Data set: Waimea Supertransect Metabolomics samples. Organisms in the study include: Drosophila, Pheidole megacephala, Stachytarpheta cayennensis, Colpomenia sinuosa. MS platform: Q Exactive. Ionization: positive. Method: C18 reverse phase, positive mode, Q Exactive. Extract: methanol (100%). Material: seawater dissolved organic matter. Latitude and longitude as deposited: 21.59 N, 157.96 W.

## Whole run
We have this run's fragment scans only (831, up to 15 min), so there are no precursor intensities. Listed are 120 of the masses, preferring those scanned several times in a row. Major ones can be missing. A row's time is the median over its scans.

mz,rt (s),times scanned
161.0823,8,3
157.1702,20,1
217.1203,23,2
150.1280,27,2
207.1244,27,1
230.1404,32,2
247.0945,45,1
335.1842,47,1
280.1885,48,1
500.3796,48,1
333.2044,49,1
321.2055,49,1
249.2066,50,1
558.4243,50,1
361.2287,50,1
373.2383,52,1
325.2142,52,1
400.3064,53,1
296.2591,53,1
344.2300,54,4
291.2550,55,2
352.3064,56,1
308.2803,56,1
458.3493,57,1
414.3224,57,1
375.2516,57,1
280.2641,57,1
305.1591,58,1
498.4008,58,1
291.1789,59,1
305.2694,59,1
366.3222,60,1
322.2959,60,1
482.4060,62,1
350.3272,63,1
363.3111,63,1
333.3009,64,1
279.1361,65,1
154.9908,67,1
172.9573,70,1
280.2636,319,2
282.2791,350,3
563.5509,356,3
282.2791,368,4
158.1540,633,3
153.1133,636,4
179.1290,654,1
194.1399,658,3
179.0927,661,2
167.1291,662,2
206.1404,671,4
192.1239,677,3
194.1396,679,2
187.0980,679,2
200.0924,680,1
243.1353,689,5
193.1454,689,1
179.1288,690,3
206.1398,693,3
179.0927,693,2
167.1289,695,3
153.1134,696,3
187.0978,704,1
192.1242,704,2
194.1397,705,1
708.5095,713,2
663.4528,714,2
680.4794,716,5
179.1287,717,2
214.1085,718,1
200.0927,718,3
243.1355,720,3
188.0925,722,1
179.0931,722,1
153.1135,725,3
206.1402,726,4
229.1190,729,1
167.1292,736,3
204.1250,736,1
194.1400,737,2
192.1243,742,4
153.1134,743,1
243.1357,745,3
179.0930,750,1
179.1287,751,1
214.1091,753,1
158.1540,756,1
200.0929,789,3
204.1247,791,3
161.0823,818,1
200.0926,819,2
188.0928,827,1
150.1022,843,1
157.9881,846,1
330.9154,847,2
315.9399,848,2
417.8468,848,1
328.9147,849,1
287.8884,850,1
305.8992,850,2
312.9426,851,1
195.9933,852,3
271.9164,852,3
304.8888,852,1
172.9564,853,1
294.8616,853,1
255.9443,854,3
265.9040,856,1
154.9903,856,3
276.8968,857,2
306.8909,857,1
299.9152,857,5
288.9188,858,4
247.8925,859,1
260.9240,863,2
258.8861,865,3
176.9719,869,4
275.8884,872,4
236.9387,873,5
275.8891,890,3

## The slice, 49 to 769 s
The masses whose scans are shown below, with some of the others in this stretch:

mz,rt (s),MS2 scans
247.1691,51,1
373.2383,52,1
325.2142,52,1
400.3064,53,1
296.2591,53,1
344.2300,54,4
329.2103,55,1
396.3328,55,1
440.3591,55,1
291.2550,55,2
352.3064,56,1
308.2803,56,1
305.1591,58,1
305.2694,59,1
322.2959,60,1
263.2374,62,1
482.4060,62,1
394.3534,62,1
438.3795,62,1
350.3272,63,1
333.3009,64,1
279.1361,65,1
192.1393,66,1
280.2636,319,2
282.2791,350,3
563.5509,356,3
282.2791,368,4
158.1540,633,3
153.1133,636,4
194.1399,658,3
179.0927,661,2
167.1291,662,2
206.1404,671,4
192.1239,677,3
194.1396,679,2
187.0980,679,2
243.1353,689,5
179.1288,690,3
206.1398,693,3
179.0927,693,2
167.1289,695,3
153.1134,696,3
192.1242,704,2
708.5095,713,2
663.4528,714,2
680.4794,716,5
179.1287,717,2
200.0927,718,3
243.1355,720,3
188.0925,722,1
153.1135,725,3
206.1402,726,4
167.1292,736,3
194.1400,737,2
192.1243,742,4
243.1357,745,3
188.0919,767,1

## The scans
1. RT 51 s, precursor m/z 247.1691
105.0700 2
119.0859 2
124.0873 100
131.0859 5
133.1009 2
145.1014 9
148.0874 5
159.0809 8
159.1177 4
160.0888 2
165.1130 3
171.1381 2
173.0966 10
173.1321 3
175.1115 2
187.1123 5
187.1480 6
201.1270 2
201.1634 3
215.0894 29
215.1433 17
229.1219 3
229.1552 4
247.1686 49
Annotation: The ion is C16H23O2+.

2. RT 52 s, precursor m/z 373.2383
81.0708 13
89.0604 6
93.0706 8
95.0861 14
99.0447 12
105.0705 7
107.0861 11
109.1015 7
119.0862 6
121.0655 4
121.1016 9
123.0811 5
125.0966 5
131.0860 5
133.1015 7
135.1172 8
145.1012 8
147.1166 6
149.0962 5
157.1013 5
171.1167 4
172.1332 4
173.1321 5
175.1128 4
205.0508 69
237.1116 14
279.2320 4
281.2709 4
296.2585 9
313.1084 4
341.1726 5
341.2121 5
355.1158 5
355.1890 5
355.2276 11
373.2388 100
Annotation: Ion formula probably C23H33O4+.
Assigned peaks:
81.0708: C6H9+
93.0706: C7H9+
95.0861: C7H11+
99.0447: C5H7O2+
105.0705: C8H9+
107.0861: C8H11+
109.1015: C8H13+
119.0862: C9H11+
121.0655: C8H9O+
121.1016: C9H13+
123.0811: C8H11O+
125.0966: C8H13O+
131.0860: C10H11+
133.1015: C10H13+
135.1172: C10H15+
145.1012: C11H13+
147.1166: C11H15+
149.0962: C10H13O+
157.1013: C12H13+
171.1167: C13H15+
175.1128: C12H15O+
205.0508: C11H9O4+
341.2121: C22H29O3+ (CH4O lost)
355.2276: C23H31O3+ (H2O lost)
373.2388: C23H33O4+ (precursor)

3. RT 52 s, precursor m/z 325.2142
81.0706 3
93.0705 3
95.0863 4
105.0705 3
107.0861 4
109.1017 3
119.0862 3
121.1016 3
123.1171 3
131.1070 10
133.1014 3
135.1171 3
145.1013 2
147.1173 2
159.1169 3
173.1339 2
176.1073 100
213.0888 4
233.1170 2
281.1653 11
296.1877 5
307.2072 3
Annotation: Ion formula probably C15H34O5P+. This scan alone may not settle the call.

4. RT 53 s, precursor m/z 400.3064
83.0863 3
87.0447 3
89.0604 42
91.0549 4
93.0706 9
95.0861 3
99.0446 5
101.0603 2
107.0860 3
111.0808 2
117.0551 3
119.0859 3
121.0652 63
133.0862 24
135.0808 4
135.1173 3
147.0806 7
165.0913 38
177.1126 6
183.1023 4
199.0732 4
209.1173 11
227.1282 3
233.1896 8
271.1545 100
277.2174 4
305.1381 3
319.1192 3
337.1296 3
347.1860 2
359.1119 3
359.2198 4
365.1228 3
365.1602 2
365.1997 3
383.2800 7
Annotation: The ion is C22H42NO5+. Likely class: Benzene and substituted derivatives.
Assigned peaks:
91.0549: C7H7+
93.0706: C7H9+
99.0446: C5H7O2+
121.0652: C8H9O+
147.0806: C10H11O+
165.0913: C10H13O2+
183.1023: C10H15O3+
209.1173: C12H17O3+
271.1545: C14H23O5+
383.2800: C22H39O5+ (NH3 lost)

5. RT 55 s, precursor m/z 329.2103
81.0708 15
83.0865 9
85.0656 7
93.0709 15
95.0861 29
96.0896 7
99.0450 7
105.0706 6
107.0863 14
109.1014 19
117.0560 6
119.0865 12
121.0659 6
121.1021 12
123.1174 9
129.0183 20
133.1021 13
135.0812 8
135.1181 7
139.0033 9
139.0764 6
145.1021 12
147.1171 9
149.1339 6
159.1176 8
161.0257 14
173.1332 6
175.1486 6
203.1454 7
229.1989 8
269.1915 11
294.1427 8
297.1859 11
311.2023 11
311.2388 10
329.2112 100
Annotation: Ion formula probably C21H29O3+.
Assigned peaks:
81.0708: C6H9+
83.0865: C6H11+
85.0656: C5H9O+
93.0709: C7H9+
95.0861: C7H11+
99.0450: C5H7O2+
105.0706: C8H9+
107.0863: C8H11+
109.1014: C8H13+
117.0560: C5H9O3+
119.0865: C9H11+
121.0659: C8H9O+
121.1021: C9H13+
123.1174: C9H15+
133.1021: C10H13+
135.0812: C9H11O+
135.1181: C10H15+
139.0764: C8H11O2+
145.1021: C11H13+
147.1171: C11H15+
149.1339: C11H17+
159.1176: C12H15+
173.1332: C13H17+
175.1486: C13H19+
269.1915: C19H25O+ (C2H4O2 lost)
297.1859: C20H25O2+ (CH4O lost)
311.2023: C21H27O2+ (H2O lost)
329.2112: C21H29O3+ (precursor)

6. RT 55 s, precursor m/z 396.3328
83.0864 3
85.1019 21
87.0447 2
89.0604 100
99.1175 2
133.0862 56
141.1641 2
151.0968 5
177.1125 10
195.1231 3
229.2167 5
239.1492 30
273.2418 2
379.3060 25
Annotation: Tentatively 2-[2-[2-[2-(2-decoxyethoxy)ethoxy]ethoxy]ethoxy]ethanol, CCCCCCCCCCOCCOCCOCCOCCOCCO or a related isomer (C20H42O6, [M+NH4]+). Likely class: Organooxygen compounds.
Assigned peaks:
85.1019: C6H13+
89.0604: C4H9O2+
133.0862: C6H13O3+
151.0968: C6H15O4+
177.1125: C8H17O4+
239.1492: C10H23O6+
379.3060: C20H43O6+ (NH3 lost)

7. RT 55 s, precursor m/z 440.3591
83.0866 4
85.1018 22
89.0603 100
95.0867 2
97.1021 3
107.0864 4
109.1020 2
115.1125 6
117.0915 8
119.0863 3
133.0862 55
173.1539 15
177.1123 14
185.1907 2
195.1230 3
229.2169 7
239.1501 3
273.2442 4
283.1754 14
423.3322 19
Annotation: Tentatively CCCCCCCCCCOCCOCCOCCOCCOCCOCCO or a related isomer (C22H46O7, [M+NH4]+). Likely class: Organooxygen compounds.
Possible structures for C22H46O7 [M+NH4]+ (probability):
CCCCCCCCCCOCCOCCOCCOCCOCCOCCO: 0.27
CC(C)CCCCCCCOCCOCCOCCOCCOCCOCCO: 0.06
something else: 0.67
Assigned peaks:
85.1018: C6H13+
89.0603: C4H9O2+
115.1125: C7H15O+
117.0915: C6H13O2+
133.0862: C6H13O3+
173.1539: C10H21O2+
177.1123: C8H17O4+
229.2169: C14H29O2+
283.1754: C12H27O7+
423.3322: C22H47O7+ (NH3 lost)

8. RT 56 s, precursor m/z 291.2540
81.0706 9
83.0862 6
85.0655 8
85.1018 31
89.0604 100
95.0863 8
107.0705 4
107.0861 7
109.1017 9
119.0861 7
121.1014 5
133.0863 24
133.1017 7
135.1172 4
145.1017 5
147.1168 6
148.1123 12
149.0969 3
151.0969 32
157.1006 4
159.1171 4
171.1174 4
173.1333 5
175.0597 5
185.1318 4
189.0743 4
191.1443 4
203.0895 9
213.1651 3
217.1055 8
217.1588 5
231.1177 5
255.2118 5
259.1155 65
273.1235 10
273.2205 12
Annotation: Fragments with one fitting formula: 148.1123 C10H14N+, 89.0604 C4H9O2+, 85.1018 C6H13+, 85.0655 C5H9O+, 83.0862 C6H11+, 81.0706 C6H9+.

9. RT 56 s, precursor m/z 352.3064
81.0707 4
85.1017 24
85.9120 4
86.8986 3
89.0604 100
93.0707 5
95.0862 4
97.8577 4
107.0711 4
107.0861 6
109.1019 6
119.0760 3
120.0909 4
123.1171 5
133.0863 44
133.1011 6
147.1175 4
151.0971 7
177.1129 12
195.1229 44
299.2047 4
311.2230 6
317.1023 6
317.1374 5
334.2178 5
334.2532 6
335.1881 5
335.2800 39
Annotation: Fragments with one fitting formula: 133.1011 C10H13+, 123.1171 C9H15+, 109.1019 C8H13+, 107.0861 C8H11+, 93.0707 C7H9+, 89.0604 C4H9O2+, 85.1017 C6H13+.

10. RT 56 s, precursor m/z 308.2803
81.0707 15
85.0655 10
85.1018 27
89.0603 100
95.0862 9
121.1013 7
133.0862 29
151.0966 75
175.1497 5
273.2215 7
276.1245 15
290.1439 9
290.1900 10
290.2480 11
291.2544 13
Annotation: Tentatively 2-[2-(2-decoxyethoxy)ethoxy]ethanol, CCCCCCCCCCOCCOCCOCCO or a related isomer (C16H34O4, [M+NH4]+). Likely class: Organooxygen compounds.
Assigned peaks:
81.0707: C6H9+
85.0655: C5H9O+
85.1018: C6H13+
95.0862: C7H11+
121.1013: C9H13+
151.0966: C6H15O4+
291.2544: C16H35O4+ (NH3 lost)

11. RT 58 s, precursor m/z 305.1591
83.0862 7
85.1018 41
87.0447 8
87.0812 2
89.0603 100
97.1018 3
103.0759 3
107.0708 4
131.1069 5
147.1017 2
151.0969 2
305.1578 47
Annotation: Ion C14H25O7+; neutral C14H24O7, RDBE 3; structure open.
Assigned peaks:
83.0862: C6H11+
85.1018: C6H13+
87.0447: C4H7O2+
89.0603: C4H9O2+
131.1069: C7H15O2+
305.1578: C14H25O7+ (precursor)

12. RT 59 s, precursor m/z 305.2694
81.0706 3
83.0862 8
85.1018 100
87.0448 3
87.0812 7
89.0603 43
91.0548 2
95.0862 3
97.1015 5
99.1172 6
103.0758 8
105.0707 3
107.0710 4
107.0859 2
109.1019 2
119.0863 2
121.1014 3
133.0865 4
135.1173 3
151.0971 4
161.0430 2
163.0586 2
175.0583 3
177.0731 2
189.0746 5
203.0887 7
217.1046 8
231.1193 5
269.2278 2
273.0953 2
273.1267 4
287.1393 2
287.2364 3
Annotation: Likely formula C17H36O4 ([M+H]+, ion C17H37O4+). Likely class: Organooxygen compounds.
Assigned peaks:
83.0862: C6H11+
85.1018: C6H13+
87.0812: C5H11O+
97.1015: C7H13+
99.1172: C7H15+
103.0758: C5H11O2+
107.0710: C4H11O3+

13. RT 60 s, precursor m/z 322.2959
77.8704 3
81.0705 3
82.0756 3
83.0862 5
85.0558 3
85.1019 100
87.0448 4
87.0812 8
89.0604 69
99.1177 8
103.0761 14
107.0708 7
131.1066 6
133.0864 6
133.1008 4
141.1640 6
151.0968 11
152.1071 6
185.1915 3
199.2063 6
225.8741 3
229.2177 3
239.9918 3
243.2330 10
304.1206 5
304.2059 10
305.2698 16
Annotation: Elutes with scan 12, and the two masses fit one molecule, C17H36O4, as [M+H]+ there and [M+NH4]+ here. That would make the ion C17H40NO4+.
Possible structures for C17H36O4 [M+NH4]+ (probability):
2-[2-(2-undecoxyethoxy)ethoxy]ethanol, CCCCCCCCCCCOCCOCCOCCO: 0.21
something else: 0.79
Assigned peaks:
83.0862: C6H11+
85.1019: C6H13+
87.0812: C5H11O+
99.1177: C7H15+
103.0761: C5H11O2+
107.0708: C4H11O3+
131.1066: C7H15O2+
141.1640: C10H21+
151.0968: C6H15O4+
243.2330: C15H31O2+
305.2698: C17H37O4+ (NH3 lost)

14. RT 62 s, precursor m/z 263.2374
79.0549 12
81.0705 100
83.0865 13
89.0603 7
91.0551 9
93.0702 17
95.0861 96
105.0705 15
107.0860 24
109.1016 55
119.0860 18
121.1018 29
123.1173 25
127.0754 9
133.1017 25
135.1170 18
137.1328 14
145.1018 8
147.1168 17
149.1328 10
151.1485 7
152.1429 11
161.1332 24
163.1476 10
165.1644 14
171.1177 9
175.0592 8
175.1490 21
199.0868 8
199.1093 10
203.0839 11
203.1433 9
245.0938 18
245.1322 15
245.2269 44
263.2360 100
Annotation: C18H32O2, seen as [M+H-H2O]+: FA 18:2. Class: fatty acid.
Assigned peaks:
81.0705: C6H9+
83.0865: C6H11+
91.0551: C7H7+
93.0702: C7H9+
95.0861: C7H11+
105.0705: C8H9+
107.0860: C8H11+
109.1016: C8H13+
119.0860: C9H11+
121.1018: C9H13+
123.1173: C9H15+
133.1017: C10H13+
135.1170: C10H15+
137.1328: C10H17+
147.1168: C11H15+
149.1328: C11H17+
151.1485: C11H19+
161.1332: C12H17+
165.1644: C12H21+ (C6H10O lost)
175.1490: C13H19+ (C5H12O lost)
245.2269: C18H29+ (H2O lost)
263.2360: C18H31O+ (precursor)

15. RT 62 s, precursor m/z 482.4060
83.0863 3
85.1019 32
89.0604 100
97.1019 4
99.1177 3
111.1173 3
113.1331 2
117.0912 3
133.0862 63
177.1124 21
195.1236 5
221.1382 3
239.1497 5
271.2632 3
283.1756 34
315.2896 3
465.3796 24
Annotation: Likely formula C25H52O7 ([M+NH4]+, ion C25H56NO7+).
Assigned peaks:
85.1019: C6H13+
195.1236: C8H19O5+
239.1497: C10H23O6+
283.1756: C12H27O7+
465.3796: C25H53O7+ (NH3 lost)

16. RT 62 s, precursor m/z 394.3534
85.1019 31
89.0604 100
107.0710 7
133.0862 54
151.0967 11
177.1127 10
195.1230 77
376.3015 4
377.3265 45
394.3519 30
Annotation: Likely formula C21H44O5 ([M+NH4]+, ion C21H48NO5+). Likely class: Organooxygen compounds.
Possible structures for C21H44O5 [M+NH4]+ (probability):
2-[2-[2-(2-tridecoxyethoxy)ethoxy]ethoxy]ethanol, CCCCCCCCCCCCCOCCOCCOCCOCCO: 0.22
2-[2-[2-[2-(11-methyldodecoxy)ethoxy]ethoxy]ethoxy]ethanol, CC(C)CCCCCCCCCCOCCOCCOCCOCCO: 0.11
CCCCCCCCCC(C)CCOCCOCCOCCOCCO (in silico): 0.03
something else: 0.64
Assigned peaks:
85.1019: C6H13+
107.0710: C4H11O3+
151.0967: C6H15O4+
195.1230: C8H19O5+
377.3265: C21H45O5+ (NH3 lost)
394.3519: C21H48NO5+ (precursor)

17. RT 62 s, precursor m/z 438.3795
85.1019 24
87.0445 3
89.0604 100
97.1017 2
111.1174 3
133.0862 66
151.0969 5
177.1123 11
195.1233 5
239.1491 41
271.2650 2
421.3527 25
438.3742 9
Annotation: Likely formula C23H48O6 ([M+NH4]+, ion C23H52NO6+). Likely class: Organooxygen compounds.
Assigned peaks:
85.1019: C6H13+
151.0969: C6H15O4+
195.1233: C8H19O5+
239.1491: C10H23O6+
421.3527: C23H49O6+ (NH3 lost)

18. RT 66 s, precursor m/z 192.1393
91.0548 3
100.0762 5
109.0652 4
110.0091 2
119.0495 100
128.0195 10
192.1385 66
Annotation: The ion is C12H18NO+. Likely class: Benzene and substituted derivatives.
Assigned peaks:
100.0762: C5H10NO+ (C7H8 lost)
119.0495: C8H7O+ (C4H11N lost)
192.1385: C12H18NO+ (precursor)

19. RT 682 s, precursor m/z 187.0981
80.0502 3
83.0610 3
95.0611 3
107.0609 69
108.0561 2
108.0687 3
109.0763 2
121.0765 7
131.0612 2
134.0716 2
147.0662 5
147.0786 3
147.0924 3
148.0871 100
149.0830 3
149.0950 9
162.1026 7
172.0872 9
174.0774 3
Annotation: Ion formula probably C10H11N4+.
Assigned peaks:
107.0609: C6H7N2+ (C4H4N2 lost)
121.0765: C7H9N2+ (C3H2N2 lost)
147.0662: C7H7N4+ (C3H4 lost)
148.0871: C8H10N3+ (C2HN lost)

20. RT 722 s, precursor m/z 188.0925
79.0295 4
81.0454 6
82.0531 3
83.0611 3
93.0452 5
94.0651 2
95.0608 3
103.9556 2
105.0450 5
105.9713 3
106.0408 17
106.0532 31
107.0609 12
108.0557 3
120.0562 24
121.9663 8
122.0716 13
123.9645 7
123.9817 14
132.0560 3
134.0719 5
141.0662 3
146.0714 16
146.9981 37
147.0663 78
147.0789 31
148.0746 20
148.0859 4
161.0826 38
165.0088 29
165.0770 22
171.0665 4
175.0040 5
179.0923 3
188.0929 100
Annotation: The ion is C9H10N5+.
Assigned peaks:
79.0295: C4H3N2+
81.0454: C4H5N2+
93.0452: C5H5N2+ (C4H5N3 lost)
105.0450: C6H5N2+ (C3H5N3 lost)
106.0408: C5H4N3+ (C4H6N2 lost)
106.0532: C6H6N2+•
107.0609: C6H7N2+ (C3H3N3 lost)
120.0562: C6H6N3+ (C3H4N2 lost)
122.0716: C6H8N3+ (C3H2N2 lost)
134.0719: C7H8N3+ (C2H2N2 lost)
146.0714: C8H8N3+ (CH2N2 lost)
147.0663: C7H7N4+ (C2H3N lost)
147.0789: C8H9N3+•
148.0746: C7H8N4+•
161.0826: C8H9N4+ (HCN lost)
171.0665: C9H7N4+ (NH3 lost)
188.0929: C9H10N5+ (precursor)

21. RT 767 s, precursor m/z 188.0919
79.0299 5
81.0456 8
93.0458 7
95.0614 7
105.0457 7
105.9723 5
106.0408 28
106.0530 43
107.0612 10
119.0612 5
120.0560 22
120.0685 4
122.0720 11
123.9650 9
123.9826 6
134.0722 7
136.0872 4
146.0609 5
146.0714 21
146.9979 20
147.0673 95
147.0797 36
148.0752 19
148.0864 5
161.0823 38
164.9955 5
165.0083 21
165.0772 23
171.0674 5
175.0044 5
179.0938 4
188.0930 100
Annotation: The ion is C9H10N5+.
Assigned peaks:
79.0299: C4H3N2+
81.0456: C4H5N2+
93.0458: C5H5N2+ (C4H5N3 lost)
95.0614: C5H7N2+ (C4H3N3 lost)
105.0457: C6H5N2+ (C3H5N3 lost)
106.0408: C5H4N3+ (C4H6N2 lost)
106.0530: C6H6N2+•
107.0612: C6H7N2+ (C3H3N3 lost)
119.0612: C7H7N2+ (C2H3N3 lost)
120.0560: C6H6N3+ (C3H4N2 lost)
122.0720: C6H8N3+ (C3H2N2 lost)
134.0722: C7H8N3+ (C2H2N2 lost)
146.0714: C8H8N3+ (CH2N2 lost)
147.0673: C7H7N4+ (C2H3N lost)
147.0797: C8H9N3+•
148.0752: C7H8N4+•
161.0823: C8H9N4+ (HCN lost)
171.0674: C9H7N4+ (NH3 lost)
188.0930: C9H10N5+ (precursor)

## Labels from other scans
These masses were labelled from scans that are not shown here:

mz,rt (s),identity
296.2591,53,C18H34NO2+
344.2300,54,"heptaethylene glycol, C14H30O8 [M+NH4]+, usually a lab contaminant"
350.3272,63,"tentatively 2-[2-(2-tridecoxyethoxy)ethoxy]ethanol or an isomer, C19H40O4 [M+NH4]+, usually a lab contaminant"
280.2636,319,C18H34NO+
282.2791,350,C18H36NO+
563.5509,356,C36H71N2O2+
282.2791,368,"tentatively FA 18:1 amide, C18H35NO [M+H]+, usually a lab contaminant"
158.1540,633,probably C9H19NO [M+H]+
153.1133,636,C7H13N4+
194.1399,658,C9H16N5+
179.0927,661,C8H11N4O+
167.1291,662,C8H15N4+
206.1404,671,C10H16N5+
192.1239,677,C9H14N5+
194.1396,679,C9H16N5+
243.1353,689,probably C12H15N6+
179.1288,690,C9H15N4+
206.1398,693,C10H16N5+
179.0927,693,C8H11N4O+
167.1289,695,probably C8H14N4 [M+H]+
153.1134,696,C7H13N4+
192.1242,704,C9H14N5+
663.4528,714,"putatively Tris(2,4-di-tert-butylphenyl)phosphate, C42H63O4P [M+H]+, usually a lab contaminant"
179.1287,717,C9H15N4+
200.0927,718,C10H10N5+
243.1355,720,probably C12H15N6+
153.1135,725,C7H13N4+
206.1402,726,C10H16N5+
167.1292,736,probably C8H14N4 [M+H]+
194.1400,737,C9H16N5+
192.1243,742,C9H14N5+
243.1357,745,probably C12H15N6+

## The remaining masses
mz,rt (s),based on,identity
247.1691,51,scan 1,probably C16H23O2+
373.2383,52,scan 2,tentatively C23H33O4+
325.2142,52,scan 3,tentatively C15H34O5P+
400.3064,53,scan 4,C22H42NO5+
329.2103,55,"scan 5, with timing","tentatively C21H29O3+, though it may just be [M+K]+ of the molecule that gives 308.2803 (tentatively 2-[2-(2-decoxyethoxy)ethoxy]ethanol or an isomer), usually a lab contaminant"
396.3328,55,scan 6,"tentatively 2-[2-[2-[2-(2-decoxyethoxy)ethoxy]ethoxy]ethoxy]ethanol or an isomer, C20H42O6 [M+NH4]+, usually a lab contaminant"
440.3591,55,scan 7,"tentatively CCCCCCCCCCOCCOCCOCCOCCOCCOCCO or an isomer, C22H46O7 [M+NH4]+, usually a lab contaminant"
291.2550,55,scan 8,unknown
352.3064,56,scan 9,unknown
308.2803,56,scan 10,"tentatively 2-[2-(2-decoxyethoxy)ethoxy]ethanol or an isomer, C16H34O4 [M+NH4]+, usually a lab contaminant"
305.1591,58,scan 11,C14H25O7+
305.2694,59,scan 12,probably C17H36O4 [M+H]+
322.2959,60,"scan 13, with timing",probably [M+NH4]+ of the molecule that gives 305.2694 (C17H36O4)
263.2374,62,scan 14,"putatively FA 18:2, C18H32O2 [M+H-H2O]+"
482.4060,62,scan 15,probably C25H52O7 [M+NH4]+
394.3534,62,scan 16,probably C21H44O5 [M+NH4]+
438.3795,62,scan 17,probably C23H48O6 [M+NH4]+
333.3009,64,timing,"probably [M+H]+ of the molecule that gives 350.3272 (tentatively 2-[2-(2-tridecoxyethoxy)ethoxy]ethanol or an isomer), usually a lab contaminant"
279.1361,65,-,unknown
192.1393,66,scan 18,C12H18NO+
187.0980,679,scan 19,tentatively C10H11N4+
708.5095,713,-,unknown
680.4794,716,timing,"probably [M+NH4]+ of the molecule that gives 663.4528 (putatively Tris(2,4-di-tert-butylphenyl)phosphate), usually a lab contaminant"
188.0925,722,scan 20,C9H10N5+
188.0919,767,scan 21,C9H10N5+

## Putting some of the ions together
- At 59 s, 2 masses probably come from one molecule, C17H36O4: 305.2694 [M+H]+ and 322.2959 [M+NH4]+.
- At 63 s, 2 masses probably come from one molecule, tentatively 2-[2-(2-tridecoxyethoxy)ethoxy]ethanol or an isomer (C19H40O4), usually a lab contaminant: 350.3272 [M+NH4]+ and 333.3009 [M+H]+.
- At 714 s, 2 masses probably come from one molecule, putatively Tris(2,4-di-tert-butylphenyl)phosphate (C42H63O4P), usually a lab contaminant: 663.4528 [M+H]+ and 680.4794 [M+NH4]+.